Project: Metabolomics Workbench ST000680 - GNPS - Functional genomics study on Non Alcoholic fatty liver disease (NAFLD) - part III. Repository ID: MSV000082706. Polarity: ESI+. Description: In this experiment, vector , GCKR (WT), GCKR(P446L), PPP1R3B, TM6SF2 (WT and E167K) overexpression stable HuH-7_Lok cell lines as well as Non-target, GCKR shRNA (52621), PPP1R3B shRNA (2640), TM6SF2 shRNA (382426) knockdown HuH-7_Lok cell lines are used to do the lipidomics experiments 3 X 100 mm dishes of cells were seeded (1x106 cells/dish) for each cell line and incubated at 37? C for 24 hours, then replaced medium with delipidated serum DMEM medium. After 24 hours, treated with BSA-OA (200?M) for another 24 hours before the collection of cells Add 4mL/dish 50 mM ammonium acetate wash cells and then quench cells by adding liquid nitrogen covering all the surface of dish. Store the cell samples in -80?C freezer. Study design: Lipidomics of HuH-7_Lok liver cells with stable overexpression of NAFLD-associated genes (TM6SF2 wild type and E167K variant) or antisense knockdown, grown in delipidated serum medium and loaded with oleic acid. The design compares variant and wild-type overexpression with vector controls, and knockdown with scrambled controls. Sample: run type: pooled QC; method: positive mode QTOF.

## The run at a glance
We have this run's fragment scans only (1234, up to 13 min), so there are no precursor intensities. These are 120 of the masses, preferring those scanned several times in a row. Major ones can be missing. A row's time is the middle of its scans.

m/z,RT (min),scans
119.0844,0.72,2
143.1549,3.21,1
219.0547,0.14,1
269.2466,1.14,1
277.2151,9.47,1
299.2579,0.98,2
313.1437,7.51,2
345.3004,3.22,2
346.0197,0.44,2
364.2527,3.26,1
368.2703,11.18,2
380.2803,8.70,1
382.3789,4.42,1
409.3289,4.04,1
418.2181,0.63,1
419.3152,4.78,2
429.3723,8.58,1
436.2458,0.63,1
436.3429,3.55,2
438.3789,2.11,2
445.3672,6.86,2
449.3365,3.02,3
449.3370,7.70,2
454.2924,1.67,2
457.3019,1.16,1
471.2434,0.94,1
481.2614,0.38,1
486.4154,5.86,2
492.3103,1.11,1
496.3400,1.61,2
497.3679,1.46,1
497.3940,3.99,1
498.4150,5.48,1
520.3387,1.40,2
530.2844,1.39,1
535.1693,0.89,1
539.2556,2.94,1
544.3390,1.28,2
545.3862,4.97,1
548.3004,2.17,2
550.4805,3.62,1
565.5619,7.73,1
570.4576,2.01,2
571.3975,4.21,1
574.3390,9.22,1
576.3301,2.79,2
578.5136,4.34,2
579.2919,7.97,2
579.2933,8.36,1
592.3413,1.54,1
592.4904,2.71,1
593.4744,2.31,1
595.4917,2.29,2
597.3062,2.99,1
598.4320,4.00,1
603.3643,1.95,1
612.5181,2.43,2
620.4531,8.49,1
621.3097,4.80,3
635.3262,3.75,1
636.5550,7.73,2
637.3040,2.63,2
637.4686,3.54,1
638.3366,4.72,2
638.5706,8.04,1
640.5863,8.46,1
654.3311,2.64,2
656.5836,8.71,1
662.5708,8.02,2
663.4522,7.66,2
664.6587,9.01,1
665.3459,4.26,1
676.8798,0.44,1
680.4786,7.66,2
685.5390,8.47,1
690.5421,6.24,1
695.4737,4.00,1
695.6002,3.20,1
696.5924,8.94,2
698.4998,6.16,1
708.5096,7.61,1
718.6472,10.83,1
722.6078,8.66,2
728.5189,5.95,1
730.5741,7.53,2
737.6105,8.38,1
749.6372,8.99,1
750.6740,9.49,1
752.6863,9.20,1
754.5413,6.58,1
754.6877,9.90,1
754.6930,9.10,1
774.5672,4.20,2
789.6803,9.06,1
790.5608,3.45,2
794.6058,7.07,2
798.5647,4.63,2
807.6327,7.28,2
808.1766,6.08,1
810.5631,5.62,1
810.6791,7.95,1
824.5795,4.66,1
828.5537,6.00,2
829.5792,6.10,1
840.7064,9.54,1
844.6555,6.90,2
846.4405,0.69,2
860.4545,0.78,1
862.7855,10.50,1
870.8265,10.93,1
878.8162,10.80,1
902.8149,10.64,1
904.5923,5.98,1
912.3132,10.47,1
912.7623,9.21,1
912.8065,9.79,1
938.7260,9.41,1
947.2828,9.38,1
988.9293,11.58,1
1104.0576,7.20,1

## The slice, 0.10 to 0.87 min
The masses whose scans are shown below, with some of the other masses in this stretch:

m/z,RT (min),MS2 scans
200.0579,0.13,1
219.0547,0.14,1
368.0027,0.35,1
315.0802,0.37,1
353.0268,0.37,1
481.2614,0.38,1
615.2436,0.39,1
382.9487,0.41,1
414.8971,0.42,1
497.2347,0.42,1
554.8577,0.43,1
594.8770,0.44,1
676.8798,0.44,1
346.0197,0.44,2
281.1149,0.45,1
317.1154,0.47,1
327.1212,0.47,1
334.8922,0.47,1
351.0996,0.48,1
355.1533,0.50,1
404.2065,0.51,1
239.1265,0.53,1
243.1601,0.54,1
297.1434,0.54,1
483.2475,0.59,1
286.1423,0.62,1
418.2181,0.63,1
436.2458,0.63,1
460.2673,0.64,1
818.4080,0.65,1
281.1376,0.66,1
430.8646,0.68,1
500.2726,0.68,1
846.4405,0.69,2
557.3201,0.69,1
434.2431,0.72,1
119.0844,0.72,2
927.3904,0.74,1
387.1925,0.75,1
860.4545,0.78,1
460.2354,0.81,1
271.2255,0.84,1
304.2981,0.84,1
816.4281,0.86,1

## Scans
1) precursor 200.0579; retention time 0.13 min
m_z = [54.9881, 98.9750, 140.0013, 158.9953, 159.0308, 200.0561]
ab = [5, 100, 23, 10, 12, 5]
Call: Likely calcium adduct ion: CaC7H14NO3+. Estimated probability 0.58.

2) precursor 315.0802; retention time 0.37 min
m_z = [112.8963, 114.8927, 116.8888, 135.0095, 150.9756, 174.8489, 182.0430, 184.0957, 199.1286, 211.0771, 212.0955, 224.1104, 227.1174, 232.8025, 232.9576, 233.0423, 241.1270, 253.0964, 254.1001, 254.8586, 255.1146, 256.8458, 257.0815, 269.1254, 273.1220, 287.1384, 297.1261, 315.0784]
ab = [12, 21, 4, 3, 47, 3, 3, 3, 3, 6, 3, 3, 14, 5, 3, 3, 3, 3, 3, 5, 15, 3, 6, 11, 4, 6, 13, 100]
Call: Composition C10H16N2NaO8+; not identified further. This ion alone may not settle the call.

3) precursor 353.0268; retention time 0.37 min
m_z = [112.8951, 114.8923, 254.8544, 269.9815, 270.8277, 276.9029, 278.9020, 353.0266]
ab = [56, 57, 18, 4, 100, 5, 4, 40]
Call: Likely inorganic or metal-containing ion. Estimated probability 0.80.

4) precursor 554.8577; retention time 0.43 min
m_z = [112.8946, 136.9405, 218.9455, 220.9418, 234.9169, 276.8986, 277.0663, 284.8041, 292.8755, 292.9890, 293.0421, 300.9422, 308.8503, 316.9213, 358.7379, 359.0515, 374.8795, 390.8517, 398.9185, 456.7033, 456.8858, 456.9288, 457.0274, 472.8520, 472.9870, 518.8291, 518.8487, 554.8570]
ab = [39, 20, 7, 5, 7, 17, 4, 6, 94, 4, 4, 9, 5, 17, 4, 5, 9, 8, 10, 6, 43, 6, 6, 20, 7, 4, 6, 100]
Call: Likely inorganic or metal-containing ion. Estimated probability 0.80.

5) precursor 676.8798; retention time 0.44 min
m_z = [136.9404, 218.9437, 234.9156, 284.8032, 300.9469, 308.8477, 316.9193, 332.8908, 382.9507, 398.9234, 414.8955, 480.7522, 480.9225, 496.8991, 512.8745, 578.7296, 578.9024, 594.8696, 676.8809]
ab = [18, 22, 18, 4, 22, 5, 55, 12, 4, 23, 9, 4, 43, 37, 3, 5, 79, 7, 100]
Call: Likely inorganic or metal-containing ion. Estimated probability 0.80.

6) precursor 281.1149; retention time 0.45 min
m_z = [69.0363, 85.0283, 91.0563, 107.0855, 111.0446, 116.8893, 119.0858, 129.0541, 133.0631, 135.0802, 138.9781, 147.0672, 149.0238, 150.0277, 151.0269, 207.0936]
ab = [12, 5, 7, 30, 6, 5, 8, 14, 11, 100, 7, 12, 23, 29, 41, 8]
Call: By mass alone: 119.0858 C9H11+, 111.0446 C6H7O2+, 107.0855 C8H11+, 85.0283 C4H5O2+. No confident formula. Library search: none.

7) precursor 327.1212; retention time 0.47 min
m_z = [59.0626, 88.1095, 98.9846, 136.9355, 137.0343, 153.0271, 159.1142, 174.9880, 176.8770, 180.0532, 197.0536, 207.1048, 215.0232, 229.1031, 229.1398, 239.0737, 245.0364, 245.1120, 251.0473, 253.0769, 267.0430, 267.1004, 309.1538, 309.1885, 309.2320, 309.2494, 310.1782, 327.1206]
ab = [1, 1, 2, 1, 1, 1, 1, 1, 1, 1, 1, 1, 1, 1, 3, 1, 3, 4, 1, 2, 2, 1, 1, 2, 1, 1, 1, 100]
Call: Neutral losses: C2H4O2 to 267.1004. No confident formula. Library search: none.

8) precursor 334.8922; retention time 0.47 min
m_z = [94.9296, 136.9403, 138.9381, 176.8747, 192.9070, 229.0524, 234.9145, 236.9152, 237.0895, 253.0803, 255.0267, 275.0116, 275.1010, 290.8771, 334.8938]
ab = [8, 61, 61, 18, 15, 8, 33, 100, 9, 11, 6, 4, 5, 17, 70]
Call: Likely inorganic or metal-containing ion. Estimated probability 0.80.

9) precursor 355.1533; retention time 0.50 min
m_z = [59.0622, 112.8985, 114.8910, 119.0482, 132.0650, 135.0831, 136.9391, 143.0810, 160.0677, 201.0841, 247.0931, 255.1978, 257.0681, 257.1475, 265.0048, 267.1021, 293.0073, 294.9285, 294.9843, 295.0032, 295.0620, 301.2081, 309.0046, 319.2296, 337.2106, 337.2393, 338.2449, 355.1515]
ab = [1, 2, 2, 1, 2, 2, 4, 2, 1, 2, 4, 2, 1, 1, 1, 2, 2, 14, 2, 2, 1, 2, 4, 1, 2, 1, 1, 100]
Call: By mass alone: 143.0810 C6H11N2O2+, 132.0650 C5H10NO3+. No confident formula. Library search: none.

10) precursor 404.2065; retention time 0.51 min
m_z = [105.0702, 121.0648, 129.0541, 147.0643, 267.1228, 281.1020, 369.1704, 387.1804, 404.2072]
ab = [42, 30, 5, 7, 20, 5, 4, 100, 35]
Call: Ion C22H30NO6+, likely [M+NH4]+ of C22H26O6; structure open. Estimated probability 0.99.
Candidates for C22H26O6 [M+NH4]+, with the chance of each:
Cc1ccc(C2OC3COC(c4ccc(C)cc4)OC3C(C(O)CO)O2)cc1: 0.47
Cc1cccc(C2OC3COC(c4cccc(C)c4)OC3C(C(O)CO)O2)c1: 0.06
Cc1ccccc1C1OC2COC(c3ccccc3C)OC2C(C(O)CO)O1: 0.05
Cc1ccc(C2OCC(C3OC(c4ccc(C)cc4)OC3C(O)CO)O2)cc1: 0.04
other: 0.38
Assigned peaks:
105.0702 C8H9+
121.0648 C8H9O+
129.0541 C6H9O3+
147.0643 C6H11O4+
267.1228 C14H19O5+ (loss of C8H11NO)
281.1020 C14H17O6+ (loss of C8H13N)
369.1704 C22H25O5+ (loss of H2O + NH3)
387.1804 C22H27O6+ (loss of NH3)
404.2072 C22H30NO6+ precursor

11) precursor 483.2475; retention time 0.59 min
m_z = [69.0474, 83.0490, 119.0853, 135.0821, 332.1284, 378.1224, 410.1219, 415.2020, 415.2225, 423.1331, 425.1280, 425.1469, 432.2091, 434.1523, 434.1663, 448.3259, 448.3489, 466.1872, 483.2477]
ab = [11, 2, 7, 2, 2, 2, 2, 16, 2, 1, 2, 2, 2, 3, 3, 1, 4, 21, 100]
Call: By mass alone: 119.0853 C9H11+, 83.0490 C5H7O+. No confident formula. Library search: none.

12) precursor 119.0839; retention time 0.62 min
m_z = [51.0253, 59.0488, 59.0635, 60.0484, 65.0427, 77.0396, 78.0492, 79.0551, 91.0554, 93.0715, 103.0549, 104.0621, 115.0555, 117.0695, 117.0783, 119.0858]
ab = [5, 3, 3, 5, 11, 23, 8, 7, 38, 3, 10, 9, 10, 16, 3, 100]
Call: By mass alone: 117.0695 C9H9+. No confident formula. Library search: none.

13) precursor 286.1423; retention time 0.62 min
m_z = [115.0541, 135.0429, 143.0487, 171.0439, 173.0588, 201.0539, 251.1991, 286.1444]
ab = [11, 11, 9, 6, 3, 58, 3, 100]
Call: Level 2: Piperine | C17H19NO3 | [M+H]+ | O=C(C=CC=Cc1ccc2c(c1)OCO2)N1CCCCC1. Compound class: Alkaloids and derivatives.
Assigned peaks:
115.0541 C9H7+ (loss of C8H13NO3)
135.0429 C8H7O2+ (loss of C9H13NO)
143.0487 C10H7O+ (loss of C7H13NO2)
171.0439 C11H7O2+ (loss of C6H13NO)
173.0588 C11H9O2+ (piece *C=CC=Cc1ccc2c(c1)OCO2)
201.0539 C12H9O3+ (piece *C(=O)C=CC=Cc1ccc2c(c1)OCO2)
286.1444 C17H20NO3+ precursor

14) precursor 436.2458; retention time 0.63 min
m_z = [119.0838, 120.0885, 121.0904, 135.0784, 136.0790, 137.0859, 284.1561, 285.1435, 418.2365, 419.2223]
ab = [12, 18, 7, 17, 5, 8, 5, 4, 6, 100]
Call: Tentative formulas, best first: C19H38N3O6S+ 0.14. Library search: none.

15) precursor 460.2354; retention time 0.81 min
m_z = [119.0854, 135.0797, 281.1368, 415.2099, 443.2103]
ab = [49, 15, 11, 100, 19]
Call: Ion C25H34NO7+, likely [M+NH4]+ of C25H30O7; structure open. Estimated probability 0.94.
Assigned peaks:
119.0854 C9H11+
135.0797 C9H11O+
281.1368 C15H21O5+ (loss of C10H13NO2)
415.2099 C24H31O6+ (loss of CH3NO)

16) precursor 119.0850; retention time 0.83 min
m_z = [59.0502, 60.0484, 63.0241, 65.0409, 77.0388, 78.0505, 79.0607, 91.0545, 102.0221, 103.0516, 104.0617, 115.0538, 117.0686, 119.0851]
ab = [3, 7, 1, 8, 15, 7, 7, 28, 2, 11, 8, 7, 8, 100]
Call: Composition C9H11+; not identified further. May be an in-source fragment.

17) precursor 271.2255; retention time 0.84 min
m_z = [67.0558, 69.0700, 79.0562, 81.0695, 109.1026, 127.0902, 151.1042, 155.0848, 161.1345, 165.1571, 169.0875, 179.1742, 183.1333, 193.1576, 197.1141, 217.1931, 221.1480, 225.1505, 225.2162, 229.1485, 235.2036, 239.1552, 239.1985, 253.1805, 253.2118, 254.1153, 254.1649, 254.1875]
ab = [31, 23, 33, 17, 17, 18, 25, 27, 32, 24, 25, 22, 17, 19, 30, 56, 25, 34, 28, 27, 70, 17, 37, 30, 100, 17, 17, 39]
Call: Neutral losses: CH4O to 239.1985, 2 H2O to 235.2036, 3 H2O to 217.1931. By mass alone: 81.0695 C6H9+, 69.0700 C5H9+. No confident formula. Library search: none.

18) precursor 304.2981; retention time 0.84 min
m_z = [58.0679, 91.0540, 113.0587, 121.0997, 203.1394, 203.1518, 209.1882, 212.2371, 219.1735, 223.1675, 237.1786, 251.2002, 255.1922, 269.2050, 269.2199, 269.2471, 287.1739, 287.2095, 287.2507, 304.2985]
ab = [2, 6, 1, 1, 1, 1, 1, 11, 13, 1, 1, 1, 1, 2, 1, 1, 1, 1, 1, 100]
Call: Tentative composition C21H38N+.

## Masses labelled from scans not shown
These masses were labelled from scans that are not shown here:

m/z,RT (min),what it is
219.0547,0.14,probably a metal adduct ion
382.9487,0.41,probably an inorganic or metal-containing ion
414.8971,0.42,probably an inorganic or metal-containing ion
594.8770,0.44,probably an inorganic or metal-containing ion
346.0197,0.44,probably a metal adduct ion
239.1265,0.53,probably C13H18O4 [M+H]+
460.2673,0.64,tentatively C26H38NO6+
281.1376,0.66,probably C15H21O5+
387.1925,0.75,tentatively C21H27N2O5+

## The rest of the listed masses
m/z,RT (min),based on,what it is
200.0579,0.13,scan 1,probably a calcium adduct ion
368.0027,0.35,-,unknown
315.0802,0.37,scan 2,probably C10H16N2NaO8+
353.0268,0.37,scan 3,probably an inorganic or metal-containing ion
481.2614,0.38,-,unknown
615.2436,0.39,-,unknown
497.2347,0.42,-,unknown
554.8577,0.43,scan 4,probably an inorganic or metal-containing ion
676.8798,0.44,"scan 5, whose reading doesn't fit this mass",unknown
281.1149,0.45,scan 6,unknown
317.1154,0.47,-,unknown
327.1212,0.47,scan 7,unknown
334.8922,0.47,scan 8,probably an inorganic or metal-containing ion
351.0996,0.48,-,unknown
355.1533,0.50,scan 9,unknown
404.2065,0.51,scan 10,probably C22H26O6 [M+NH4]+
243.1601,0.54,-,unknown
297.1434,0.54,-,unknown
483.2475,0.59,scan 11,unknown
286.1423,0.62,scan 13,"putatively Piperine, C17H19NO3 [M+H]+"
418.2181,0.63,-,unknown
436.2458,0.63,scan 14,unknown
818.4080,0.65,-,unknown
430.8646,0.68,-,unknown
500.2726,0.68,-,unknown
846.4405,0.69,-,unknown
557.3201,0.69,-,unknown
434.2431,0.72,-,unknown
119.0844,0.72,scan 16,probably C9H11+
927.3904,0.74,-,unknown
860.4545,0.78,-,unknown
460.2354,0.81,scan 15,probably C25H30O7 [M+NH4]+
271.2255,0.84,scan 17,unknown
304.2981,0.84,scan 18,tentatively C21H38N+
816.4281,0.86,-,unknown